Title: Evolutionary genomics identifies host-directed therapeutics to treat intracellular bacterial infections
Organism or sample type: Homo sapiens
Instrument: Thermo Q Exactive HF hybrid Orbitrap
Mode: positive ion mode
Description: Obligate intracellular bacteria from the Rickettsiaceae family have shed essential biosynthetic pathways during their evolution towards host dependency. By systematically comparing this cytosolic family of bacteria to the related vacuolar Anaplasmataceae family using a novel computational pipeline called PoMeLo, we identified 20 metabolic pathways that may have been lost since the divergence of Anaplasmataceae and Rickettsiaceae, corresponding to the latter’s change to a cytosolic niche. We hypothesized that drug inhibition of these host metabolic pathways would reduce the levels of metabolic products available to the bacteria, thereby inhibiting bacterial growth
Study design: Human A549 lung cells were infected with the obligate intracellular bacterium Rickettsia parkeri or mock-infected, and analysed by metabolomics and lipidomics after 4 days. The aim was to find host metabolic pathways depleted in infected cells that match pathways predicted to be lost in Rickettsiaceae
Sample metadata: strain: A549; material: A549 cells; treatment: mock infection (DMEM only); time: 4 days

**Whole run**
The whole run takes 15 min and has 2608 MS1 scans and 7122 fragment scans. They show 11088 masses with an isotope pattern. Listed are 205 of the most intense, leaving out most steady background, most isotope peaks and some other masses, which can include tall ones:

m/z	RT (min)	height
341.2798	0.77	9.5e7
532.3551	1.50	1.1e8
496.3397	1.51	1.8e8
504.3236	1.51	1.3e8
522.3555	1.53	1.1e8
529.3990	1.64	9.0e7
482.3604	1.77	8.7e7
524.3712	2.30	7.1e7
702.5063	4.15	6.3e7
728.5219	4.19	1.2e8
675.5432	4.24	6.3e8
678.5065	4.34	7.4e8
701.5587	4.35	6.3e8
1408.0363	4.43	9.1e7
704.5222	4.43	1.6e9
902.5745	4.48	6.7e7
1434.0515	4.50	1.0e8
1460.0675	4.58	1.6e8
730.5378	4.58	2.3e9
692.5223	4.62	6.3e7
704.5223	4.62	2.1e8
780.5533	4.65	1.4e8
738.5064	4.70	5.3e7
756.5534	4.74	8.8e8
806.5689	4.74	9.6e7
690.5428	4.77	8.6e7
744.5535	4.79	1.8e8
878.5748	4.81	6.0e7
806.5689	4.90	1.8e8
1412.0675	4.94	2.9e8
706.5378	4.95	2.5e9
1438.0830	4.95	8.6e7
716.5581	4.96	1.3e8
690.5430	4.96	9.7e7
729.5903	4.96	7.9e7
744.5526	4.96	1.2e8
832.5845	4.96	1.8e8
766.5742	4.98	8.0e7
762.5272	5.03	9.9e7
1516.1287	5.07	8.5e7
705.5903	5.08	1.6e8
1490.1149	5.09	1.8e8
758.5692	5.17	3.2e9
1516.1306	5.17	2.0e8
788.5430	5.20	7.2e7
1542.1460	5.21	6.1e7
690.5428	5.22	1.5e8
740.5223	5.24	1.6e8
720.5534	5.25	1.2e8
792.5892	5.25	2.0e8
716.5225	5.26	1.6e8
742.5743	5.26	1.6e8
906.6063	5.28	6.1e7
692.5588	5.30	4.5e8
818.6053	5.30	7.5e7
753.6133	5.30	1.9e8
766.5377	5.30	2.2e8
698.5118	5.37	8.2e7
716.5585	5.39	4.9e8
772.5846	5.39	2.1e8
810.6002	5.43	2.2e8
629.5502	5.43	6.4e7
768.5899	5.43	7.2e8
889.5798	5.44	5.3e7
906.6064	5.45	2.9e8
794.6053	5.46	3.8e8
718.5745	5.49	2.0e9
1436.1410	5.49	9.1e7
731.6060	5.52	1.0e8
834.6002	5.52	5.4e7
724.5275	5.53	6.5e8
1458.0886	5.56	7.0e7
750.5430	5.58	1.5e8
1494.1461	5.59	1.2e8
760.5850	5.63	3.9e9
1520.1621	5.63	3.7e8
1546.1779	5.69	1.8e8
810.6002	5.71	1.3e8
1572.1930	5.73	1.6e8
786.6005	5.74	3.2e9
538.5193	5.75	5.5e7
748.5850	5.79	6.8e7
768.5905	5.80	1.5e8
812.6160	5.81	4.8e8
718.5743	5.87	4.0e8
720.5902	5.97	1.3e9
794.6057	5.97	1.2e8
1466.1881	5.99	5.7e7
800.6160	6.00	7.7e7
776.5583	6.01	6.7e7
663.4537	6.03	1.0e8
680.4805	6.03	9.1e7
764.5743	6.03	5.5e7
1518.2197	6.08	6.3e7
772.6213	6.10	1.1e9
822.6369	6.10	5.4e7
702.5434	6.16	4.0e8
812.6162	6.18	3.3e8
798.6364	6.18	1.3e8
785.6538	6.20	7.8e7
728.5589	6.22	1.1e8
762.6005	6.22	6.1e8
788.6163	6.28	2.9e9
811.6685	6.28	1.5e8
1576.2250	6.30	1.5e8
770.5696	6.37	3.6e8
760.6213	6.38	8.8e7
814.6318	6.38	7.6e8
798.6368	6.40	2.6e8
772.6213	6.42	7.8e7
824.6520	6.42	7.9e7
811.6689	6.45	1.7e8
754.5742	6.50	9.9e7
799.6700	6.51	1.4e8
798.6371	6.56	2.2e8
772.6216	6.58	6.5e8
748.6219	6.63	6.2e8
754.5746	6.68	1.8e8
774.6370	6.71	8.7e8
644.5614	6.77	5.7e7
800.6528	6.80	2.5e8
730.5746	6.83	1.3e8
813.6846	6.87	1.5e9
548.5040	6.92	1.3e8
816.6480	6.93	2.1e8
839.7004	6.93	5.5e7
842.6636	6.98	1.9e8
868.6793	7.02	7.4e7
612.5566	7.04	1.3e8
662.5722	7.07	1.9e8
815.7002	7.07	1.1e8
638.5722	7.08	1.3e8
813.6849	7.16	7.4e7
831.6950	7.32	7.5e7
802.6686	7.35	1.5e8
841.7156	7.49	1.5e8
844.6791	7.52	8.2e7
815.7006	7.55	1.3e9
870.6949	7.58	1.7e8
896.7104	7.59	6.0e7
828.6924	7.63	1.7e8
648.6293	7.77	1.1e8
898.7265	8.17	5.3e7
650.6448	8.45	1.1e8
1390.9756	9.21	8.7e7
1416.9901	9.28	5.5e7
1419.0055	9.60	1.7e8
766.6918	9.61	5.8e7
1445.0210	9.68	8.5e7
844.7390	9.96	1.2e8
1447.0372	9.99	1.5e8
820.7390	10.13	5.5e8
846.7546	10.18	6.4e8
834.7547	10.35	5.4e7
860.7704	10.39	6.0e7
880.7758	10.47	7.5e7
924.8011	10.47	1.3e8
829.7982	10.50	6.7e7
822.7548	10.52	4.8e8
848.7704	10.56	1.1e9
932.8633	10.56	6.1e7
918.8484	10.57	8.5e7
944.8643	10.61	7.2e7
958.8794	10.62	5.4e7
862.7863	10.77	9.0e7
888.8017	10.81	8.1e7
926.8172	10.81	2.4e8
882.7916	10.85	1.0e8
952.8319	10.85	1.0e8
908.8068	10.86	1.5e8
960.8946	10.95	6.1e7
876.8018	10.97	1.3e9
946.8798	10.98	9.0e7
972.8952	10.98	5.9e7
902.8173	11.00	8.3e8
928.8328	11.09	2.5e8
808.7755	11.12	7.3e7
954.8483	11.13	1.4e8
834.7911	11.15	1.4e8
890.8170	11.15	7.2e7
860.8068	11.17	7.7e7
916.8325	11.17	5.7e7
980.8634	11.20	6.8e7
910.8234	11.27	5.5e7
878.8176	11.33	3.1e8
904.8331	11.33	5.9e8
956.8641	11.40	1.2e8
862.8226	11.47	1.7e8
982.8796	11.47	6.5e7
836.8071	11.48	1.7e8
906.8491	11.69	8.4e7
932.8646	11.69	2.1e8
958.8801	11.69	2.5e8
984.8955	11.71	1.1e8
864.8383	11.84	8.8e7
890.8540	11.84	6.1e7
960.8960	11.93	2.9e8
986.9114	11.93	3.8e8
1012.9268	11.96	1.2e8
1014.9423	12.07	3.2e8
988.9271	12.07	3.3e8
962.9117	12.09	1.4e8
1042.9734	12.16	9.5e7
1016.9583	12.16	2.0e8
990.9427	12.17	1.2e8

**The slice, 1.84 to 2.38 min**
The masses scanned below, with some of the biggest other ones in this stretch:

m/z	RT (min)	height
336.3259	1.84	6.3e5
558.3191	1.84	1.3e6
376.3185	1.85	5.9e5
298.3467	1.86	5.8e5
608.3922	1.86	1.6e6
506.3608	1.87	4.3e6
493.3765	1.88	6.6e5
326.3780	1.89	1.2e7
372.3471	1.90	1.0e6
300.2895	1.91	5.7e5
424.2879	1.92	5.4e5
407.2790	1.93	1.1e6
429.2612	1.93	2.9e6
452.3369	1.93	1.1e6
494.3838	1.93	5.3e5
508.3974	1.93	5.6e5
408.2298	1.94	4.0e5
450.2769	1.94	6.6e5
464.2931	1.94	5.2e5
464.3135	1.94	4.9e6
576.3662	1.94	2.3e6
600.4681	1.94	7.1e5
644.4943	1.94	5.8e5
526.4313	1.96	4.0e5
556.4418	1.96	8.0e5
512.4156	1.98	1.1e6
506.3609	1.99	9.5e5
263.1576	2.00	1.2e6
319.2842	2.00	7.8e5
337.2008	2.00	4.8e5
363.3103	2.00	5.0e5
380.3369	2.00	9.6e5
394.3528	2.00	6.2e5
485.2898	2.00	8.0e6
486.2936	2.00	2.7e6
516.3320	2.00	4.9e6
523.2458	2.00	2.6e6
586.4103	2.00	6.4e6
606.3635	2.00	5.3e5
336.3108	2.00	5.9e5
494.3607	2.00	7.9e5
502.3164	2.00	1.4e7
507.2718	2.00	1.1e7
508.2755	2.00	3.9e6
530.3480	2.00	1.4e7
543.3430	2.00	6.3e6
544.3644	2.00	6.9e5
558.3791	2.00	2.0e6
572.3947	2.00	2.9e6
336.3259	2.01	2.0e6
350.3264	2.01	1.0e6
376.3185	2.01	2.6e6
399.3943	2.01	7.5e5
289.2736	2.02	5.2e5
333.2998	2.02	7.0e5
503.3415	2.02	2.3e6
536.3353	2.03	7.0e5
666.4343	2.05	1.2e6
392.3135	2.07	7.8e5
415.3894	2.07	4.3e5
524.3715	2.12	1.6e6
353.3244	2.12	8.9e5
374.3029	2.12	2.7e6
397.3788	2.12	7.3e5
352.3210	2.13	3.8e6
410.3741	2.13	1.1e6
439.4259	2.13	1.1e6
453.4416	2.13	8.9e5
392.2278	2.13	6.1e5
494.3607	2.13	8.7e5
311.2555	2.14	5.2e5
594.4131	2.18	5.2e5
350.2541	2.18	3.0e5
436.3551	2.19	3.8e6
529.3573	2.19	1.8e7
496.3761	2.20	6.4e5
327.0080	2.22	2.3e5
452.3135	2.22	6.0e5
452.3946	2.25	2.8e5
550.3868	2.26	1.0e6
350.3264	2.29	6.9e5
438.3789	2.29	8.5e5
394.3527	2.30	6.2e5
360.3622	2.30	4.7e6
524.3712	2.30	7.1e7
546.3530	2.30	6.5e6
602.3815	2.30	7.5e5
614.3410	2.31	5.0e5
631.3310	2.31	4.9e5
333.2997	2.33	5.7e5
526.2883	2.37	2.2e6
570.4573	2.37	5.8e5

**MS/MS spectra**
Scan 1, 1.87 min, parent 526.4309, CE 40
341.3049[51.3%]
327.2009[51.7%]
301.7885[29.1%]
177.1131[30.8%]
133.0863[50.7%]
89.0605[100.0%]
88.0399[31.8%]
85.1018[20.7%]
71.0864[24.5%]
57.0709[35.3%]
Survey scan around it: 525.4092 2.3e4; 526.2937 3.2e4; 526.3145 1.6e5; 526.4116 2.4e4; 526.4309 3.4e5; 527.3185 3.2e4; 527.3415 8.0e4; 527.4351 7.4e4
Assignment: Fragments: 71.0864 C5H11+, 57.0709 C4H9+. Best ion formula, uncertain: C27H60NO8+. Estimated probability 0.80.

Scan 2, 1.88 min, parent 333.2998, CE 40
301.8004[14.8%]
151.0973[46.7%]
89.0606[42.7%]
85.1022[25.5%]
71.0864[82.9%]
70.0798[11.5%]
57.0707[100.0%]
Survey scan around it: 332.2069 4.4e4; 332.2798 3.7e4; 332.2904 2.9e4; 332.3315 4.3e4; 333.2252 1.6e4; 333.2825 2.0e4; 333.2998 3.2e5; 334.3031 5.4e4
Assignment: Ion formula C19H41O4+; adduct and structure open. Estimated probability 1.00. Likely class: Organooxygen compounds.

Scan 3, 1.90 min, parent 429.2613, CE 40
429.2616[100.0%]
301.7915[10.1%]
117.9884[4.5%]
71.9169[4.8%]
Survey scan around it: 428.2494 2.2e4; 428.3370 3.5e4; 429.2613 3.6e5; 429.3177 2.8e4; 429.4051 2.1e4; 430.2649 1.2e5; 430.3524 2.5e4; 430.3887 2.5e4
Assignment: Ion formula C24H38NaO5+; adduct and structure open. This ion alone may not settle the call.

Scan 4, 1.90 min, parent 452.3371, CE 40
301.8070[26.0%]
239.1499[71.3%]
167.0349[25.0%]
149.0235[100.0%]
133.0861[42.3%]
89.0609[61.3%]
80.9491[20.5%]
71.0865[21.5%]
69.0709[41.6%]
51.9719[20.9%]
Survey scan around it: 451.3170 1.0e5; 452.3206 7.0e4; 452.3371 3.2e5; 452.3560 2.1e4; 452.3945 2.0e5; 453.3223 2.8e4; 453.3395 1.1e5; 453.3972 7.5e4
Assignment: C26H46NO5+; most likely C26H42O5 as [M+NH4]+. No structure assigned. Estimated probability 0.79.

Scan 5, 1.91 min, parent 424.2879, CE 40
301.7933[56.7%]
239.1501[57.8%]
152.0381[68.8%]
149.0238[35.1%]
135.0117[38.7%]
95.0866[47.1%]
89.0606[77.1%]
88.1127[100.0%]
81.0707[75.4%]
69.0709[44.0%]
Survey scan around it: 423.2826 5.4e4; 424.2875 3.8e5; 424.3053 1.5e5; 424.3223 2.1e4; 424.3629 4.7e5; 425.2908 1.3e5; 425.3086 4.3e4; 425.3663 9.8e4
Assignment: Low-mass fragments fit 95.0866 C7H11+, 89.0606 C4H9O2+, 88.1127 C5H14N+, 81.0707 C6H9+, 69.0709 C5H9+. The spectrum may be mixed.

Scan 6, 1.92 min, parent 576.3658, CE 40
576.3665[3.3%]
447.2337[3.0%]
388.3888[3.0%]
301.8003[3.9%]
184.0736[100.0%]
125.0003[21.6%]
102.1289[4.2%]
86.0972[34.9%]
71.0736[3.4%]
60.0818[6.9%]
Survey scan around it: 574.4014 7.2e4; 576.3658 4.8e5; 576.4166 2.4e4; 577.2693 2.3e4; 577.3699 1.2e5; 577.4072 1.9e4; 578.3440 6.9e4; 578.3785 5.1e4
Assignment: Assigned product ions: 184.0736 C5H15NO4P+, 125.0003 C2H6O4P+, 86.0972 C5H12N+. A weak lead: PC 21:1;O, C29H56NO9P, [M+H-H2O]+. Estimated probability 0.69.

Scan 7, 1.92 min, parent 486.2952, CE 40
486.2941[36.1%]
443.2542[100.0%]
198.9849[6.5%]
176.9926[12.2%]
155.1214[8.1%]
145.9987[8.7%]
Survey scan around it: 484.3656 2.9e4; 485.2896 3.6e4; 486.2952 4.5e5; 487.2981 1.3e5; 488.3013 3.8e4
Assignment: Ion formula C23H46NNaO6P+; adduct and structure open.

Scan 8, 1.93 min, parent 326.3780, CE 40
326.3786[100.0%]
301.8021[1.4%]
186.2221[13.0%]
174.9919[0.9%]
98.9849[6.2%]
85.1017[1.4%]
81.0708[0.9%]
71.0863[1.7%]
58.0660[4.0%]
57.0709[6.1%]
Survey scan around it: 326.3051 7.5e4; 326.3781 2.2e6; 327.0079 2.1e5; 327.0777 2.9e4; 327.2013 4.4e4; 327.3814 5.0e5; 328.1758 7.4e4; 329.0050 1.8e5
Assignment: Didecyl-dimethylammonium, CCCCCCCCCC[N+](C)(C)CCCCCCCCCC or a close isomer (C22H48N, [M]+). Estimated probability 0.94. Likely class: Organonitrogen compounds.

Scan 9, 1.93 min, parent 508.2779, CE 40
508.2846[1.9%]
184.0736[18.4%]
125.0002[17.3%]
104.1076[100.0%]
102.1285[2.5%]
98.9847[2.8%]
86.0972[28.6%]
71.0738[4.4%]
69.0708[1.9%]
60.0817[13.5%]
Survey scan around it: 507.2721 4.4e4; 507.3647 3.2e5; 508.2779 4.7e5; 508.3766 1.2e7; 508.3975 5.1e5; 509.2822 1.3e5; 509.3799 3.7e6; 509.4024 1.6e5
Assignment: Formula candidates: C27H39N3NaO5+, score 0.51. If right, neutral C27H39N3O5, [M+Na]+. If C27H39N3NaO5+: assigned product ions: 104.1076 C5H14NO+, 86.0972 C5H12N+, 60.0817 C3H10N+. The spectrum may be mixed.

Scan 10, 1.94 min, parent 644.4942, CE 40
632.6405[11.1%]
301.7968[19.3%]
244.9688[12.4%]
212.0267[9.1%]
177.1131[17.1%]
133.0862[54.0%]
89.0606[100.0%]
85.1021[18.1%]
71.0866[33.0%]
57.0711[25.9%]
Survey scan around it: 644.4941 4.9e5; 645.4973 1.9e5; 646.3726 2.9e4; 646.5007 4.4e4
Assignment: Assigned product ions: 133.0862 C6H13O3+, 89.0606 C4H9O2+. [M+NH4]+ of C32H66O11; a weak lead is CCCCCCCCCCCCOCCOCCOCCOCCOCCOCCOCCOCCOCCOCCO or something close to it. Estimated probability 0.51.

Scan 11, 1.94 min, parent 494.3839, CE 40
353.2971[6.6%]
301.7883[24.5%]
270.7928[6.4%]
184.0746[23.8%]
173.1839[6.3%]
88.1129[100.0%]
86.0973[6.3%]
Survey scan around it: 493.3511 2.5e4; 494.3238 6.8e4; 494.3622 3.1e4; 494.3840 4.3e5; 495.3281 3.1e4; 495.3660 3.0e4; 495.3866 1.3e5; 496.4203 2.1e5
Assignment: Formula candidates: C29H52NO5+, score 0.70. Low-mass fragments fit 88.1129 C5H14N+, 86.0973 C5H12N+.

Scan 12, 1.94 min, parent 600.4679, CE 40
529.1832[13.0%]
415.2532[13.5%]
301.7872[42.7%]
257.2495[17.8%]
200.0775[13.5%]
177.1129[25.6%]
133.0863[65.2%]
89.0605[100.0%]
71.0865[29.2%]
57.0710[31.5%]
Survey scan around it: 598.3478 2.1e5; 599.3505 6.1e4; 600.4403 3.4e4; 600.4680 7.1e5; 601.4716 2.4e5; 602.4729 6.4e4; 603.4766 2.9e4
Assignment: Assigned product ions: 257.2495 C16H33O2+, 177.1129 C8H17O4+, 133.0863 C6H13O3+, 89.0605 C4H9O2+, 71.0865 C5H11+, 57.0710 C4H9+. Likely Polidocanol, CCCCCCCCCCCCOCCOCCOCCOCCOCCOCCOCCOCCOCCO or a close isomer (C30H62O10, [M+NH4]+). Estimated probability 0.79. Likely class: Organooxygen compounds.

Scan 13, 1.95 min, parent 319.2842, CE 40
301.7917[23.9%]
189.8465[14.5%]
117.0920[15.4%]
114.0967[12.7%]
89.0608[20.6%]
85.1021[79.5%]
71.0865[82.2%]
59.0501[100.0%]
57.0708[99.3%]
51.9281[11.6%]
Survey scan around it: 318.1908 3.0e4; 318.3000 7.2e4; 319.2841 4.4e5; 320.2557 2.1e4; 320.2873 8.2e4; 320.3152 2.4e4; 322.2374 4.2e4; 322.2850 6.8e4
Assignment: C18H39O4+; most likely C18H38O4 as [M+H]+. No structure assigned. Estimated probability 0.96. Likely class: Organooxygen compounds.

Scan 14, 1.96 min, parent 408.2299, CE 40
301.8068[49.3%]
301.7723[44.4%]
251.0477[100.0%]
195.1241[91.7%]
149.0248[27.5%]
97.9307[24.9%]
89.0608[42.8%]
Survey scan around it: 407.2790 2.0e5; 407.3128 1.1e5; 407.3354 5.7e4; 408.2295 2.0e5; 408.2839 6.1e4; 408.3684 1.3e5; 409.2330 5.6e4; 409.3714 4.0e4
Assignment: Tentatively Isodecyl diphenyl phosphate, CC(C)CCCCCCCOP(=O)(Oc1ccccc1)Oc1ccccc1 (C22H31O4P, [M+NH4]+). The spectrum may be mixed.

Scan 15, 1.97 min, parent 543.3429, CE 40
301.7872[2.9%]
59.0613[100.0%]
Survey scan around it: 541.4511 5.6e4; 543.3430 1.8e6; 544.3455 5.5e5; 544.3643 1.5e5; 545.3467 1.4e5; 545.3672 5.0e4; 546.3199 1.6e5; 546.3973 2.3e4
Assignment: Ion formula C31H47N2O6+; adduct and structure open. This ion alone may not settle the call. Estimated probability 0.91.

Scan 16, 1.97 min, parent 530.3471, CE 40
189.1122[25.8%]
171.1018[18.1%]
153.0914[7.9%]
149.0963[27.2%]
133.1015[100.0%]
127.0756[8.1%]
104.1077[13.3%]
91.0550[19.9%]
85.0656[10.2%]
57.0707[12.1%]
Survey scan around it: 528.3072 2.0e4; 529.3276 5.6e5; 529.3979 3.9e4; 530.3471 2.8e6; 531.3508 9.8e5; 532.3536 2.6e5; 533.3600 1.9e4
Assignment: C31H48NO6+; most likely C31H44O6 as [M+NH4]+. No structure assigned. Estimated probability 0.89. Likely class: Benzene and substituted derivatives.

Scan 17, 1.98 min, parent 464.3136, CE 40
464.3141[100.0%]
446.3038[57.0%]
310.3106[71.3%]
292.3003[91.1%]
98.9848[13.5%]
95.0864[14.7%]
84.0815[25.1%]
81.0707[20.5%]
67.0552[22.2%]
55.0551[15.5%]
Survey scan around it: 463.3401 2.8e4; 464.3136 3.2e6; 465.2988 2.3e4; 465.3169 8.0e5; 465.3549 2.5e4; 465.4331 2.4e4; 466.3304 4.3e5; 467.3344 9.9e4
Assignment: C23H47NO6P+; most likely C23H46NO6P as [M+H]+. No structure assigned.

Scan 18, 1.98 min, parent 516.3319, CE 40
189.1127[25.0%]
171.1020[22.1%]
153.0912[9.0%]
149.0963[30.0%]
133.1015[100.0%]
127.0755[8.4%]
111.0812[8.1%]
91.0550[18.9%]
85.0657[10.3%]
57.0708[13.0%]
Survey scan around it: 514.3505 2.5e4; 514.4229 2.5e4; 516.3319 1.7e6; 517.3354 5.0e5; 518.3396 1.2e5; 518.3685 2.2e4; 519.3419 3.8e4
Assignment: Peaks explained: 189.1127 C9H17O4+, 171.1020 C9H15O3+, 149.0963 C10H13O+, 133.1015 C10H13+. C30H46NO6+; most likely C30H42O6 as [M+NH4]+. No structure assigned. Estimated probability 0.75.

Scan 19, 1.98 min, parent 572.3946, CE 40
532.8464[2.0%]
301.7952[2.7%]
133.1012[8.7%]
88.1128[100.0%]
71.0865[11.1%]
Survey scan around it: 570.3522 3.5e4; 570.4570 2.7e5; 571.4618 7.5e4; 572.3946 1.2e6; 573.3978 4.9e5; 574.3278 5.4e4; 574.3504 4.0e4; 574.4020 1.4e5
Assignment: Low-mass fragments fit 88.1128 C5H14N+, 71.0865 C5H11+.

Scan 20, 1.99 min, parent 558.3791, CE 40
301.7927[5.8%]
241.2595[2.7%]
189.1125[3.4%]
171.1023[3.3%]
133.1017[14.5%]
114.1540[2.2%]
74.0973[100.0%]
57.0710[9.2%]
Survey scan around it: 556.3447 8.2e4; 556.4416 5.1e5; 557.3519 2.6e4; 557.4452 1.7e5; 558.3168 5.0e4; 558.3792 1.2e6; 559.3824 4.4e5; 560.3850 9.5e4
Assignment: Formula candidates: C33H52NO6+, score 0.75. Low-mass fragments fit 133.1017 C10H13+, 74.0973 C4H12N+.

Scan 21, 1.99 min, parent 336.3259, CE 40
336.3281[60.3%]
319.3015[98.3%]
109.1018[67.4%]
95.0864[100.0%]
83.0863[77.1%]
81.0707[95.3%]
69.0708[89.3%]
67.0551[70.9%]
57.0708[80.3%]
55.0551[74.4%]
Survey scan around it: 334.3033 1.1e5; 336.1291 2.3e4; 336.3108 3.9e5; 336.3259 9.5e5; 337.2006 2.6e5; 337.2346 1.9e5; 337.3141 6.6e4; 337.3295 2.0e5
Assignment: A weak lead: FA 22:2 amide, C22H41NO, [M+H]+. Estimated probability 0.91.

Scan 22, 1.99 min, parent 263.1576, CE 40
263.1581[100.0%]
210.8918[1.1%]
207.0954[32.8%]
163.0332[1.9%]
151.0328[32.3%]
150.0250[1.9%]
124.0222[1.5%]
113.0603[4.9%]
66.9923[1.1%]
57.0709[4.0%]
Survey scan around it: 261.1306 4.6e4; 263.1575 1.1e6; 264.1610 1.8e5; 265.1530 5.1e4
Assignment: C15H23N2S+; most likely C15H22N2S as [M+H]+. No structure assigned. Estimated probability 0.84. Likely class: Benzothiazoles.
Structure candidates for C15H22N2S [M+H]+, most likely first:
N,N-dibutyl-1,3-benzothiazol-2-amine, CCCCN(CCCC)c1nc2ccccc2s1 0.51
N,N-bis(2-methylpropyl)-1,3-benzothiazol-2-amine, CC(C)CN(CC(C)C)c1nc2ccccc2s1 0.04
none of these 0.45

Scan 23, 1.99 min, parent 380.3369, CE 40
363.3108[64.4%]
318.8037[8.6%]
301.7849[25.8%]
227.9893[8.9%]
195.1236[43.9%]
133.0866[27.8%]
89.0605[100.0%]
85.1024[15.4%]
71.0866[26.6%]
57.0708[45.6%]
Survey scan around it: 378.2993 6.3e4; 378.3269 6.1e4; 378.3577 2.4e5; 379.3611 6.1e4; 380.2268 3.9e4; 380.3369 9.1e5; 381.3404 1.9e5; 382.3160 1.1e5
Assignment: Assigned ions: 195.1236 C8H19O5+, 71.0866 C5H11+, 57.0708 C4H9+. Likely 3,6,9,12-Tetraoxatetracosan-1-ol, CCCCCCCCCCCCOCCOCCOCCOCCO or a close isomer (C20H42O5, [M+NH4]+). Estimated probability 0.77. Likely class: Organooxygen compounds.

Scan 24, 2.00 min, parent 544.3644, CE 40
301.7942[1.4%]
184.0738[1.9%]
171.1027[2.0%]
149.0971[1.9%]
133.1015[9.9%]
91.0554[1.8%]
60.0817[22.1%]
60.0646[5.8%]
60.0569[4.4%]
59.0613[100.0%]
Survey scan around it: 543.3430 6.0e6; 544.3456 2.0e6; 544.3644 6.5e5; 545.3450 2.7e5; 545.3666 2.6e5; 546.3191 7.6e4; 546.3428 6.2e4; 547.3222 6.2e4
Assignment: Low-mass fragments fit 133.1015 C10H13+, 60.0817 C3H10N+. The spectrum may be mixed.

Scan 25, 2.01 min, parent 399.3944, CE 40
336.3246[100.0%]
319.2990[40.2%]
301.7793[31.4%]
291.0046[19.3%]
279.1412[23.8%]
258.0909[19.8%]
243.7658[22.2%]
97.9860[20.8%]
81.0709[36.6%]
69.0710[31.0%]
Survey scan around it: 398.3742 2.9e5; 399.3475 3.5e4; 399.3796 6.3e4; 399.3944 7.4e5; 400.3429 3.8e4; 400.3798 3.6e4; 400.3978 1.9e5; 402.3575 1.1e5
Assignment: Best ion formula, uncertain: C24H51N2O2+. A better scan would help confirm this. Much of the strong signal is not assigned to this ion.

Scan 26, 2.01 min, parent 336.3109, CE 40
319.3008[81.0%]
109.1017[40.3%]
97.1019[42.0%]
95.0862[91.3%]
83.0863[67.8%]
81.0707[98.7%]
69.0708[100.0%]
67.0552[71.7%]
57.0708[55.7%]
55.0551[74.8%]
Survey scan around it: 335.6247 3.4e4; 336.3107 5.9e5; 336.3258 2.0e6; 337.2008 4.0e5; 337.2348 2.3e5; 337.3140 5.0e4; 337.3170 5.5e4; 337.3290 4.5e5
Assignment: Comes out with scan 13, and the two masses fit one molecule, C18H38O4, as [M+H]+ there and [M+NH4]+ here. The ion is then C18H42NO4+.

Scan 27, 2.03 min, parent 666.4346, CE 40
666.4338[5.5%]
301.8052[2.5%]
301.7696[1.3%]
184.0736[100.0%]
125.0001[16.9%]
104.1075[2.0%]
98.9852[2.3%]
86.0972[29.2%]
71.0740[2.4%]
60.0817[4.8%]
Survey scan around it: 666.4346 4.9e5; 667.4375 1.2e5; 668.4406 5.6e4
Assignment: Fragments: 184.0736 C5H15NO4P+, 125.0001 C2H6O4P+, 86.0972 C5H12N+, 60.0817 C3H10N+. A weak lead: PC 25:1;O2, C33H64NO10P, [M+H]+. Estimated probability 0.70.

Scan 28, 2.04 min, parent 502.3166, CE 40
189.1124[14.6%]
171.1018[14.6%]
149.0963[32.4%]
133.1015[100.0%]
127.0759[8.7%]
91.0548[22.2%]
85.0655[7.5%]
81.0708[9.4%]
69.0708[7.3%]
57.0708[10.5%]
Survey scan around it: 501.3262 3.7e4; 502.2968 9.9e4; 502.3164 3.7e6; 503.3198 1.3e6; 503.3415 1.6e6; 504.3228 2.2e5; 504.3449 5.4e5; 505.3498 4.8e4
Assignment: Peaks explained: 189.1124 C9H17O4+, 171.1018 C9H15O3+, 149.0963 C10H13O+, 133.1015 C10H13+, 91.0548 C7H7+, 57.0708 C4H9+. Likely CCCc1ccc(C2OC(C(O)CO)C3OC(c4ccc(CCC)cc4)OC(CCC)C3O2)cc1 (C29H40O6, [M+NH4]+). Estimated probability 0.80.
Structure candidates for C29H40O6 [M+NH4]+, most likely first:
CCCc1ccc(C2OC(C(O)CO)C3OC(c4ccc(CCC)cc4)OC(CCC)C3O2)cc1 0.80
none of these 0.20

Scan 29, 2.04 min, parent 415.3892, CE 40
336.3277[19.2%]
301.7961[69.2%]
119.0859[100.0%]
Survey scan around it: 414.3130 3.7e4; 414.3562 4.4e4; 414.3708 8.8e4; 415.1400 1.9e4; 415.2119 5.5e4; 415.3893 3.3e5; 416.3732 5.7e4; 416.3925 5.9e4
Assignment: Best ion formula, uncertain: C24H51N2O3+. This ion alone may not settle the call. Estimated probability 0.78.

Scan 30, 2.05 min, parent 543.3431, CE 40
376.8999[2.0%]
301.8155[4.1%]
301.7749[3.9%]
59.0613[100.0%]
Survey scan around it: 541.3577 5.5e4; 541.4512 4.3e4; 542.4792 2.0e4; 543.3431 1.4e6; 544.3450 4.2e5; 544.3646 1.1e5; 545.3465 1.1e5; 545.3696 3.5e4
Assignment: Best ion formula, uncertain: C31H47N2O6+. This ion alone may not settle the call. Estimated probability 0.90.

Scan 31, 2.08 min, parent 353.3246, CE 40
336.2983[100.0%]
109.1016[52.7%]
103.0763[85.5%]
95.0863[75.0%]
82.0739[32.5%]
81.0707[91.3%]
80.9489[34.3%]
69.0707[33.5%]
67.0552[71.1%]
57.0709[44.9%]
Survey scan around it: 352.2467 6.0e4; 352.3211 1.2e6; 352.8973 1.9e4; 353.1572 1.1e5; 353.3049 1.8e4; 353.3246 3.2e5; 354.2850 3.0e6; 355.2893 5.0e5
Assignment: Ion formula C22H42NO2+; adduct and structure open. The selected precursor is its M+1 isotope peak. Estimated probability 0.96.

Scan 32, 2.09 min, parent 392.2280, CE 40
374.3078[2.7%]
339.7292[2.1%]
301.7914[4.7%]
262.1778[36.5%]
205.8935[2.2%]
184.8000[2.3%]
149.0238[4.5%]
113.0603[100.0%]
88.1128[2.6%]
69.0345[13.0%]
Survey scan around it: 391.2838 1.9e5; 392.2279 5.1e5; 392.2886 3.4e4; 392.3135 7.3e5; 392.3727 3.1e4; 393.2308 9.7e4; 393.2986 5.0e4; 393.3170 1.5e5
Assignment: Tentatively C=C(C)C(=O)OCCOCCOCCOCCOCCOC(=O)C(=C)C (C18H30O8, [M+NH4]+). Estimated probability 0.57. The spectrum may be mixed.
Structure candidates for C18H30O8 [M+NH4]+, most likely first:
C=C(C)C(=O)OCCOCCOCCOCCOCCOC(=O)C(=C)C 0.57
none of these 0.43

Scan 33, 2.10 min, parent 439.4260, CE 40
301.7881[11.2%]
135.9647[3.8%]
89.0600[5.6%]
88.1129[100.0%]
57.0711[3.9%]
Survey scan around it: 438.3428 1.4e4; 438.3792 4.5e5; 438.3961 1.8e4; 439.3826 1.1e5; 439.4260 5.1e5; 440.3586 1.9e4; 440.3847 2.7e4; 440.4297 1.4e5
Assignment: Formula candidates: C27H55N2O2+, score 0.60. If right, neutral C27H54N2O2, [M+H]+. Low-mass fragments fit 89.0600 C4H9O2+, 88.1129 C5H14N+.

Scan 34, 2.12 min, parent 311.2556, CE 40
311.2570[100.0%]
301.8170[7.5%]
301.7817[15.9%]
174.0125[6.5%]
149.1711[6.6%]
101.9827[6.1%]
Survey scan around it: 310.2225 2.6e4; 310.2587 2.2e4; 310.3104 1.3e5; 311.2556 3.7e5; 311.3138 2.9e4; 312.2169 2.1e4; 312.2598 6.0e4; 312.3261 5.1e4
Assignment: Ion formula C17H36NaO3+; adduct and structure open. This ion alone may not settle the call.

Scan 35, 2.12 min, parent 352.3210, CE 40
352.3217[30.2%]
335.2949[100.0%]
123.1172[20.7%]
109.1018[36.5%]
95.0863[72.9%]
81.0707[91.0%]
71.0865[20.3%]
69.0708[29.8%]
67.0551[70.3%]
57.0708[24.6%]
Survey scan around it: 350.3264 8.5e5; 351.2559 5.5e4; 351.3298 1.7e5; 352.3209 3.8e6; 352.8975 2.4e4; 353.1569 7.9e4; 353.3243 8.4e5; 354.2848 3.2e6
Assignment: Ion formula C22H42NO2+; adduct and structure open. Estimated probability 1.00. Likely class: Fatty Acyls.

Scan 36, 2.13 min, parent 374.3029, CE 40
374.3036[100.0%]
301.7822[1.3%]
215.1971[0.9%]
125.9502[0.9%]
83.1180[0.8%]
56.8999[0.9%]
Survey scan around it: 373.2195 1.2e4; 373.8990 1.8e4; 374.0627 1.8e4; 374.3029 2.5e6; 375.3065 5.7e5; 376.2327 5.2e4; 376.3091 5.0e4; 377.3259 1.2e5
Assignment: Ion formula C22H41NNaO2+; adduct and structure open. This ion alone may not settle the call.

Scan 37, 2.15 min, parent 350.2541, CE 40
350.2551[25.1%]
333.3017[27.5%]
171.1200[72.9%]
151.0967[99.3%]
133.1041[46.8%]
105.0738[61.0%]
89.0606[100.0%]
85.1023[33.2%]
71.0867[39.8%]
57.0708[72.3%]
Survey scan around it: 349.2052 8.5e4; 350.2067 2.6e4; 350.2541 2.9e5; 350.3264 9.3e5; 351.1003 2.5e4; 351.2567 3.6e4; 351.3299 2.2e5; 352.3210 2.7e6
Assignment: Low-mass fragments fit 89.0606 C4H9O2+, 57.0708 C4H9+. The spectrum may be mixed.

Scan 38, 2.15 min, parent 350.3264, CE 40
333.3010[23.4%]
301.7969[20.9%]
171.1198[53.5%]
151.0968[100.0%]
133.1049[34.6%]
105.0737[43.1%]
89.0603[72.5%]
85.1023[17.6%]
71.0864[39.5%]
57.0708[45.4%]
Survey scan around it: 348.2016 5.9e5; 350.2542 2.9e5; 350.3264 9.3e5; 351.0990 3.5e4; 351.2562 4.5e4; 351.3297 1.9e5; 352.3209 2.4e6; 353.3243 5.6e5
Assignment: [M+NH4]+ of C19H40O4; a weak lead is 2-[2-(2-tridecoxyethoxy)ethoxy]ethanol, CCCCCCCCCCCCCOCCOCCOCCO or something close to it. Estimated probability 0.54.

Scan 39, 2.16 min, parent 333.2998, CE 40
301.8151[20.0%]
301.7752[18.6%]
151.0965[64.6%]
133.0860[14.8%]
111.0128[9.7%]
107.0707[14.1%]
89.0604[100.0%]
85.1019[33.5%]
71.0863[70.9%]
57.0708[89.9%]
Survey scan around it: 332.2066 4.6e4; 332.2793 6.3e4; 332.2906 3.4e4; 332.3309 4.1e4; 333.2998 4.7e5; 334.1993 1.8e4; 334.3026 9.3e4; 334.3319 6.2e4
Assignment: Elutes with scan 38, and the two masses fit one molecule, C19H40O4, as [M+NH4]+ there and [M+H]+ here. [M+H]+ of C19H40O4; a weak lead is 2-[2-(2-tridecoxyethoxy)ethoxy]ethanol, CCCCCCCCCCCCCOCCOCCOCCO or something close to it. Estimated probability 0.63. Likely class: Organooxygen compounds.

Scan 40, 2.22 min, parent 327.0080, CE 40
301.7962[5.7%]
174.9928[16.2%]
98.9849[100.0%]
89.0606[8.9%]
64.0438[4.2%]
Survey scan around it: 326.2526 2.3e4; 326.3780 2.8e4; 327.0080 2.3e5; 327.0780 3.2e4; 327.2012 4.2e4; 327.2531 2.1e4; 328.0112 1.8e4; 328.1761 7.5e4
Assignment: Ion formula C9H19Cl3O4P+; adduct and structure open.

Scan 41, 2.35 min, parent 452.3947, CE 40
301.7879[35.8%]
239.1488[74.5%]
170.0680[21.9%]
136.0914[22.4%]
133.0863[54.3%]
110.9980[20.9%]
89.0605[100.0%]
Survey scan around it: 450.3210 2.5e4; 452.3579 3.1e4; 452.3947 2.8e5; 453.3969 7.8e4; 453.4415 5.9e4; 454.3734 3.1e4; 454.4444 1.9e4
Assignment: Best ion formula, uncertain: C24H54NO6+. A better scan would help confirm this.

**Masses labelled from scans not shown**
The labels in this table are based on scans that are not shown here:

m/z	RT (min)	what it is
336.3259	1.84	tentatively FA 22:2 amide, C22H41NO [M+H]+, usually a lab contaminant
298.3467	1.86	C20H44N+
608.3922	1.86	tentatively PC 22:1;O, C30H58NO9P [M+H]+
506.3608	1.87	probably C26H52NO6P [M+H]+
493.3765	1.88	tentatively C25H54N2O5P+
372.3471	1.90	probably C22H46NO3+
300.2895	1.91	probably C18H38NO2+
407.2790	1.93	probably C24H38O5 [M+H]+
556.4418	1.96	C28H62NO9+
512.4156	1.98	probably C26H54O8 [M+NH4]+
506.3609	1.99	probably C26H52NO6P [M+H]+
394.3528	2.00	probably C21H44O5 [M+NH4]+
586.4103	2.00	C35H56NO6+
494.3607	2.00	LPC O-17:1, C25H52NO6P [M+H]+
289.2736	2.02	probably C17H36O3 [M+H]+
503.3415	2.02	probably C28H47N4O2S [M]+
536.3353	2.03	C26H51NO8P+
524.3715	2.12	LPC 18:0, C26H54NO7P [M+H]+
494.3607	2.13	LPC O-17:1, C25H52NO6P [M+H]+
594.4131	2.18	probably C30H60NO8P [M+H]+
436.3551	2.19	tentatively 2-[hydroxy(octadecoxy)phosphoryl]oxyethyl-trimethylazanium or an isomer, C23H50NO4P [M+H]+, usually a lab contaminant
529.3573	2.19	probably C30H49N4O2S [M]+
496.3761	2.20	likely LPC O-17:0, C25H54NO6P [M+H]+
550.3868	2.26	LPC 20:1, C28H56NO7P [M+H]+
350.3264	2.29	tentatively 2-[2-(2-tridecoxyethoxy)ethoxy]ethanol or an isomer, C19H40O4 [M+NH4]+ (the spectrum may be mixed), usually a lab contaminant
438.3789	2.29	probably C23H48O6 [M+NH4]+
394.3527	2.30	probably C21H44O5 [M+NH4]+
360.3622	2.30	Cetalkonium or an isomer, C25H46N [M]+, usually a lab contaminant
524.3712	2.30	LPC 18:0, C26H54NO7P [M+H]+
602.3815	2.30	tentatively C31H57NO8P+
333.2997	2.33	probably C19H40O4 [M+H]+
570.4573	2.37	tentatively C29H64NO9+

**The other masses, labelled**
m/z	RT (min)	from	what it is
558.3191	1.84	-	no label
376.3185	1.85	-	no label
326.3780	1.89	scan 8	Didecyl-dimethylammonium or an isomer, C22H48N [M]+, usually a lab contaminant
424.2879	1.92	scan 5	no label
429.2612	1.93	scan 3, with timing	probably [M+Na]+ of the molecule that gives 407.2790 (C24H38O5)
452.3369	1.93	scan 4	probably C26H42O5 [M+NH4]+
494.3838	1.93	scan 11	no label
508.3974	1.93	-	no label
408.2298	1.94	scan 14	tentatively Isodecyl diphenyl phosphate, C22H31O4P [M+NH4]+ (the spectrum may be mixed), usually a lab contaminant
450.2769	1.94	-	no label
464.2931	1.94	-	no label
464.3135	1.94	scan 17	probably C23H46NO6P [M+H]+
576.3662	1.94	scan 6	tentatively PC 21:1;O, C29H56NO9P [M+H-H2O]+
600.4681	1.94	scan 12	likely Polidocanol or an isomer, C30H62O10 [M+NH4]+, usually a lab contaminant
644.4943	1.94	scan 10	tentatively CCCCCCCCCCCCOCCOCCOCCOCCOCCOCCOCCOCCOCCOCCO or an isomer, C32H66O11 [M+NH4]+, usually a lab contaminant
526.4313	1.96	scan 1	tentatively C27H60NO8+
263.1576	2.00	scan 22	probably C15H22N2S [M+H]+
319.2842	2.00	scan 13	probably C18H38O4 [M+H]+
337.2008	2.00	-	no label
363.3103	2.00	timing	probably [M+H]+ of the molecule that gives 380.3369 (likely 3,6,9,12-Tetraoxatetracosan-1-ol or an isomer), usually a lab contaminant
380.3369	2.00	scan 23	likely 3,6,9,12-Tetraoxatetracosan-1-ol or an isomer, C20H42O5 [M+NH4]+, usually a lab contaminant
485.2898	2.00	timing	probably [M+H]+ of the molecule that gives 502.3164 (C29H40O6)
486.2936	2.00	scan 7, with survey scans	probably an isotope peak of 485.2898, and not the ion that its scan alone suggests
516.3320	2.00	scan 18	probably C30H42O6 [M+NH4]+
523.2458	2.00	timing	probably [M+K]+ of the molecule that gives 502.3164 (C29H40O6)
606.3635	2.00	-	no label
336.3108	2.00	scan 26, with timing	probably [M+NH4]+ of the molecule that gives 319.2842 (C18H38O4)
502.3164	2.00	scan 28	likely CCCc1ccc(C2OC(C(O)CO)C3OC(c4ccc(CCC)cc4)OC(CCC)C3O2)cc1, C29H40O6 [M+NH4]+
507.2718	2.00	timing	probably [M+Na]+ of the molecule that gives 502.3164 (C29H40O6)
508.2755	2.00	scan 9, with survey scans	probably an isotope peak of 507.2718
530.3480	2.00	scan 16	probably C31H44O6 [M+NH4]+
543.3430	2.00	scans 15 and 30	probably C31H47N2O6+
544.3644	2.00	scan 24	no label
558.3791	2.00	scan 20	no label
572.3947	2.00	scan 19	no label
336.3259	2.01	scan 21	tentatively FA 22:2 amide, C22H41NO [M+H]+, usually a lab contaminant
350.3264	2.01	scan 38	tentatively 2-[2-(2-tridecoxyethoxy)ethoxy]ethanol or an isomer, C19H40O4 [M+NH4]+, usually a lab contaminant
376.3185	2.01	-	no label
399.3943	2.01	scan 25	tentatively C24H51N2O2+ (the spectrum may be mixed)
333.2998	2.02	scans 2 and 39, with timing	probably [M+H]+ of the molecule that gives 350.3264 (tentatively 2-[2-(2-tridecoxyethoxy)ethoxy]ethanol or an isomer), usually a lab contaminant
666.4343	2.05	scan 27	tentatively PC 25:1;O2, C33H64NO10P [M+H]+
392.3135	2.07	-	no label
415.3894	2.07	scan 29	tentatively C24H51N2O3+
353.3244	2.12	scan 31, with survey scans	probably an isotope peak of 352.3210
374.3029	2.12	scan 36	probably C22H41NNaO2+
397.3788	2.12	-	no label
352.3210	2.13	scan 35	C22H42NO2+
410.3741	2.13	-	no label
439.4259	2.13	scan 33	no label
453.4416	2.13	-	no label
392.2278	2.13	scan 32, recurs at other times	tentatively C=C(C)C(=O)OCCOCCOCCOCCOCCOC(=O)C(=C)C, C18H30O8 [M+NH4]+ (the spectrum may be mixed), usually a lab contaminant (perhaps background, or a peak's tail)
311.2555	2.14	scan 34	probably C17H36NaO3+
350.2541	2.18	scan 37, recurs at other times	no label (perhaps background, or a peak's tail)
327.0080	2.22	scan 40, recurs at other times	probably C9H19Cl3O4P+ (perhaps background, or a peak's tail)
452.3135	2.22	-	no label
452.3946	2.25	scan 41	tentatively C24H54NO6+
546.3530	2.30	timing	probably [M+Na]+ of the molecule that gives 524.3712 (LPC 18:0)
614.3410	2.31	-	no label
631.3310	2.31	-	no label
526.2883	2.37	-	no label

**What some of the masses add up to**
- At 1.93 min, 2 masses probably come from one molecule, C24H38O5: 407.2790 [M+H]+ and 429.2612 [M+Na]+.
- At 2.00 min, 2 masses probably come from one molecule, likely 3,6,9,12-Tetraoxatetracosan-1-ol or an isomer (C20H42O5), usually a lab contaminant: 380.3369 [M+NH4]+ and 363.3103 [M+H]+.
- At 2.00 min, 2 masses probably come from one molecule, C18H38O4: 319.2842 [M+H]+ and 336.3108 [M+NH4]+.
- At 2.00 min, 4 masses probably come from one molecule, likely CCCc1ccc(C2OC(C(O)CO)C3OC(c4ccc(CCC)cc4)OC(CCC)C3O2)cc1 (C29H40O6): 502.3164 [M+NH4]+, 485.2898 [M+H]+, 507.2718 [M+Na]+ and 523.2458 [M+K]+.
- At 2.01 min, 2 masses probably come from one molecule, tentatively 2-[2-(2-tridecoxyethoxy)ethoxy]ethanol or an isomer (C19H40O4), usually a lab contaminant: 350.3264 [M+NH4]+ and 333.2998 [M+H]+.
- At 2.30 min, 2 masses probably come from one molecule, LPC 18:0 (C26H54NO7P): 524.3712 [M+H]+ and 546.3530 [M+Na]+.